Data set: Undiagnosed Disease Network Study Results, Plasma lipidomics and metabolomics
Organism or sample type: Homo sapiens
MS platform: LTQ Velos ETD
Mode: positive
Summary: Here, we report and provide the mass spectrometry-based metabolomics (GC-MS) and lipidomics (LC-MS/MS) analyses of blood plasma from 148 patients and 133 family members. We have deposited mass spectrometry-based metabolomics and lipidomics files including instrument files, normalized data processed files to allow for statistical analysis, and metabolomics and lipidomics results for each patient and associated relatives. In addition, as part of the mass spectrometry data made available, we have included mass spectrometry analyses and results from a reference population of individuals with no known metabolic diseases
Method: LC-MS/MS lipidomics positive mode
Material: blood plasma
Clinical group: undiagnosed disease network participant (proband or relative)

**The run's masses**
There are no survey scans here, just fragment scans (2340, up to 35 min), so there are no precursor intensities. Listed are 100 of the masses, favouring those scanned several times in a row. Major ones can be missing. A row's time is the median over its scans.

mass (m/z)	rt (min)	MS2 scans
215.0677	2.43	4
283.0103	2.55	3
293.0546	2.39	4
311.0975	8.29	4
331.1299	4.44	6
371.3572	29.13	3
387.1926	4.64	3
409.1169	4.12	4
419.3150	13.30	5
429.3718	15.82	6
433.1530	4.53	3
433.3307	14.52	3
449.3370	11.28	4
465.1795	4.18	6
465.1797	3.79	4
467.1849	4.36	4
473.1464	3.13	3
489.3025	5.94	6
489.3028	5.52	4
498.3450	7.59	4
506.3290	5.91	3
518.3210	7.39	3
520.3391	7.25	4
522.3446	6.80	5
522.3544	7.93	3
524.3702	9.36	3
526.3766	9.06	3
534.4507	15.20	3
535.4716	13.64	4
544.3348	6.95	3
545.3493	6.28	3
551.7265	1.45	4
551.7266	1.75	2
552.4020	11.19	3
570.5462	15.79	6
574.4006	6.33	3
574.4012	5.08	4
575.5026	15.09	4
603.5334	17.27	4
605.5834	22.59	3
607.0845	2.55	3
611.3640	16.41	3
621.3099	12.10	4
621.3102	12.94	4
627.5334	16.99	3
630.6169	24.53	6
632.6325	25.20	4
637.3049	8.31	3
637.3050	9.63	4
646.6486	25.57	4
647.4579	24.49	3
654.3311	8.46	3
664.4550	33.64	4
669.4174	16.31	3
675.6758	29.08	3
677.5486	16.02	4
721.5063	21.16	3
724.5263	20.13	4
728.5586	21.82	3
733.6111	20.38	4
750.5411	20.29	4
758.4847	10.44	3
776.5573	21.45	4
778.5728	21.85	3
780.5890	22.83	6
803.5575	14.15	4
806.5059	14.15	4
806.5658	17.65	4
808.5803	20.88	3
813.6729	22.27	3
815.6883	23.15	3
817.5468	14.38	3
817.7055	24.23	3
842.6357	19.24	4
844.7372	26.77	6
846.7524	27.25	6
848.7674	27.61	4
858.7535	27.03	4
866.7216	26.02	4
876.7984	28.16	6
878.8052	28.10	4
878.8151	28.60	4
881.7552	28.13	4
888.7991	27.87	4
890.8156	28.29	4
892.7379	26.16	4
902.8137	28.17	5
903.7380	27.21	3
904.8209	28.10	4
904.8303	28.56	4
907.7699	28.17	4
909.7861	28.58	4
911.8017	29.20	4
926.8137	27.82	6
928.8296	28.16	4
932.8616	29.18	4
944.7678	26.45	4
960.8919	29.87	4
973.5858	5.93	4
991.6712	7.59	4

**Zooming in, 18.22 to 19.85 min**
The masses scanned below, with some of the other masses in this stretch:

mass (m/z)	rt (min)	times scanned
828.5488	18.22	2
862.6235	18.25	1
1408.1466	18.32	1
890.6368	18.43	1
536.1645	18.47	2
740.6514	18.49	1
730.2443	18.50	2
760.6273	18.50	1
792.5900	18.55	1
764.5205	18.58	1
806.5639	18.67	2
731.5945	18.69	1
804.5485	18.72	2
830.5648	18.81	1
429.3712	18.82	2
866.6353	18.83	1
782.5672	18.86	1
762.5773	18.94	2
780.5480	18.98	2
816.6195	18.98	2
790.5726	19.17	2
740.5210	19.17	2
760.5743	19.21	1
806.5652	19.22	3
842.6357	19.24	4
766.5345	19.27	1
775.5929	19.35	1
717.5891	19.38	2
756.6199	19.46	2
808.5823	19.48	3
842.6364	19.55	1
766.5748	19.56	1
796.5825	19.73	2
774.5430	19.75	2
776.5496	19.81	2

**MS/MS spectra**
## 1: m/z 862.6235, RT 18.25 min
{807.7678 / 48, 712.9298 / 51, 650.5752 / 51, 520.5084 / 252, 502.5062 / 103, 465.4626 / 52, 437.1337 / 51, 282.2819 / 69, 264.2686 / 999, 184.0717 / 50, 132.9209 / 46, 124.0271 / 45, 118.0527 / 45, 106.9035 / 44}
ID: A weak lead: Hex2Cer 34:1;O2, C46H87NO13, [M+H]+. This scan alone may not settle the call. Estimated probability 0.67.

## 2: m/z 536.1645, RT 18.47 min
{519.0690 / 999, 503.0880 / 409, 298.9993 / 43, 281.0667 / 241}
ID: Reads as siloxane background ion. This scan alone may not settle the call. Estimated probability 0.93.

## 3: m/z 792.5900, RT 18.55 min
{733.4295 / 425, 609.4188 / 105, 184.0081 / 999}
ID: Probably PC 38:4, C46H84NO8P, as [M+H-H2O]+. This scan alone may not settle the call. Estimated probability 0.71.

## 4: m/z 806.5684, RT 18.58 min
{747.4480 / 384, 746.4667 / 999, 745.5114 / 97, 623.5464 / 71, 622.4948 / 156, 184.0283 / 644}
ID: Tentative composition C46H81NO8P+. This scan alone may not settle the call. Much of the strong signal is not assigned to this ion.

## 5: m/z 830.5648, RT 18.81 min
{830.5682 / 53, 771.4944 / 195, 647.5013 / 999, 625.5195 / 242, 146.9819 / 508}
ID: Fragments: 771.4944 C43H73NaO8P+, 625.5195 C41H69O4+, 146.9819 C2H5NaO4P+. C46H82NNaO8P+; most likely C46H82NO8P as [M+Na]+. No structure assigned. Estimated probability 0.78. Class: Glycerophospholipids.

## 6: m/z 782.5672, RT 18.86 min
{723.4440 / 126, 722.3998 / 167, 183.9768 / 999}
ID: Tentative composition C44H81NO8P+. Estimated probability 0.79. Class: Glycerophospholipids. This scan alone may not settle the call.

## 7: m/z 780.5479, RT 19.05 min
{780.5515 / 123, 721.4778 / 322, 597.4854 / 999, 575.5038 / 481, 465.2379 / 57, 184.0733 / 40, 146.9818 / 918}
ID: Fragments: 575.5038 C37H67O4+, 146.9818 C2H5NaO4P+. C42H80NNaO8P+; most likely C42H80NO8P as [M+Na]+. No structure assigned. Estimated probability 0.83. Class: Glycerophospholipids.

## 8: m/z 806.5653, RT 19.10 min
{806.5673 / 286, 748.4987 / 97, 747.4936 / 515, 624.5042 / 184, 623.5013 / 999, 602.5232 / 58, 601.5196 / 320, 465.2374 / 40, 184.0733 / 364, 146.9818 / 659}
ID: Tentative composition C44H82NNaO8P+. Estimated probability 0.74. Class: Glycerophospholipids.

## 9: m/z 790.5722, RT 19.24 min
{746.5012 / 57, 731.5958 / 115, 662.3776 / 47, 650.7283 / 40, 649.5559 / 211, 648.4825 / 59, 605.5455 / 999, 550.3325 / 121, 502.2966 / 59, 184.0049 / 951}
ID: Tentative composition C46H81NO7P+. This scan alone may not settle the call.

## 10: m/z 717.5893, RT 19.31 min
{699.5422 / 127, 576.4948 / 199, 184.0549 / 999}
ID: The ion is C40H82N2O6P+. This scan alone may not settle the call. Much of the strong signal is not assigned to this ion.

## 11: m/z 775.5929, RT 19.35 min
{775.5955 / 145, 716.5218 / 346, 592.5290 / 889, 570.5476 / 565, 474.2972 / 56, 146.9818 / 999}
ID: Tentative composition C42H84N2O8P+. Estimated probability 0.79. Class: Glycerophospholipids. This scan alone may not settle the call.

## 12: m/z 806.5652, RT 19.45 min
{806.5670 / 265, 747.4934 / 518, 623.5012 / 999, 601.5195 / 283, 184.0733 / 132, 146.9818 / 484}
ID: Assigned ions: 747.4934 C41H73NaO8P+, 146.9818 C2H5NaO4P+. Probably PC 36:3, C44H82NO8P, as [M+Na]+. Estimated probability 0.84.

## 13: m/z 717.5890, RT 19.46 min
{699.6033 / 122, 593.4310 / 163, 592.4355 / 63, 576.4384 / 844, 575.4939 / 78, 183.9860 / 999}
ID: Tentative composition C40H82N2O6P+. This scan alone may not settle the call.

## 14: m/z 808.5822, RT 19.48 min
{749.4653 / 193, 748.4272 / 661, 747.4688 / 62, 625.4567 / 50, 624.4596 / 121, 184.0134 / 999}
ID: Tentative composition C46H83NO8P+. This scan alone may not settle the call. Estimated probability 0.70.

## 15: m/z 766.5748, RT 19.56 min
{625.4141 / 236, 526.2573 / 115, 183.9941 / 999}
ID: Tentative composition C44H81NO7P+. This scan alone may not settle the call. Estimated probability 0.71.

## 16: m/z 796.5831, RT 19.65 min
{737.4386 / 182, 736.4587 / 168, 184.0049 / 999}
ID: Tentative composition C45H83NO8P+. Much of the strong signal is not assigned to this ion.

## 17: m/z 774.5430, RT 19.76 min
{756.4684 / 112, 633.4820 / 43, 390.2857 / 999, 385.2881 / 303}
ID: The ion is C45H77NO7P+. This scan alone may not settle the call.

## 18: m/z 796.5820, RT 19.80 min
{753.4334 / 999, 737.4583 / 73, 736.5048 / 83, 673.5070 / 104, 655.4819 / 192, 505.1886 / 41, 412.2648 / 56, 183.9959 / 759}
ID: Tentative composition C45H83NO8P+. This scan alone may not settle the call. Much of the strong signal is not assigned to this ion.

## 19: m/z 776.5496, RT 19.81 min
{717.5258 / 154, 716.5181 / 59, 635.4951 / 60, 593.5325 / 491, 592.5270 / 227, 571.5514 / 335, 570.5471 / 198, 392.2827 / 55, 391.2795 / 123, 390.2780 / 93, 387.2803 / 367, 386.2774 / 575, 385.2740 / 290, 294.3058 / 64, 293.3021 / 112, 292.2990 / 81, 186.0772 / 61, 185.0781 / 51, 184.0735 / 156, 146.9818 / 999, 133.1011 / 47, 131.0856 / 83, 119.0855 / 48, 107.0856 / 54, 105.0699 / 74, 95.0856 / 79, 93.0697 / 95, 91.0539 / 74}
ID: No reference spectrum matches. Formula: undetermined. Small ions: 131.0856 C10H11+, 105.0699 C8H9+, 95.0856 C7H11+, 93.0697 C7H9+, 91.0539 C7H7+.

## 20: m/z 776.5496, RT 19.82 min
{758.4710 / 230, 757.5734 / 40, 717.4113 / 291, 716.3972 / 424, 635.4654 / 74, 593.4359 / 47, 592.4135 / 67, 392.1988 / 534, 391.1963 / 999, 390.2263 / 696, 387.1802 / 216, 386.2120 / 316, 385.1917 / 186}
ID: Tentative composition C45H77NO7P+. What was isolated is the M+2 isotope of that ion.

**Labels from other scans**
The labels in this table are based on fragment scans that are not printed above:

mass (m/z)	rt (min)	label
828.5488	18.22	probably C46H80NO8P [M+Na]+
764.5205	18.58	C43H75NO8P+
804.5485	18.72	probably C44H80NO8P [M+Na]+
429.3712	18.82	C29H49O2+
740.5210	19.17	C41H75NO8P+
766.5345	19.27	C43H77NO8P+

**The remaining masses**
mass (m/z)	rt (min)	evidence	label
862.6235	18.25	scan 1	tentatively Hex2Cer 34:1;O2, C46H87NO13 [M+H]+
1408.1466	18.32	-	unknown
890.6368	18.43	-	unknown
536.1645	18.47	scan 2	probably a siloxane background ion
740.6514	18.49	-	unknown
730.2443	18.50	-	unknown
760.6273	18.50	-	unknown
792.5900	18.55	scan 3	likely PC 38:4, C46H84NO8P [M+H-H2O]+
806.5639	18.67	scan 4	tentatively C46H81NO8P+ (the spectrum may be mixed)
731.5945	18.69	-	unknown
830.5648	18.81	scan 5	probably C46H82NO8P [M+Na]+
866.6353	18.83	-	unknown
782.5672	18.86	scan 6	tentatively C44H81NO8P+
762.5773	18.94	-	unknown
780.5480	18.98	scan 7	probably C42H80NO8P [M+Na]+
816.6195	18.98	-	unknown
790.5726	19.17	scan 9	tentatively C46H81NO7P+
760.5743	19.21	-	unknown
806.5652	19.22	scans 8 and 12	likely PC 36:3, C44H82NO8P [M+Na]+
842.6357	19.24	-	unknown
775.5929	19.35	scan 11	tentatively C42H84N2O8P+
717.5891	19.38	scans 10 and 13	probably C40H82N2O6P+ (the spectrum may be mixed)
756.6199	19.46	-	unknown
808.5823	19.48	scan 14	tentatively C46H83NO8P+
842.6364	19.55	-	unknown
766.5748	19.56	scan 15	tentatively C44H81NO7P+
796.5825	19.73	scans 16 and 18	tentatively C45H83NO8P+ (the spectrum may be mixed)
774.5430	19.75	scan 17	probably C45H77NO7P+
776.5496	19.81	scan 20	perhaps an isotope peak of C45H77NO7P+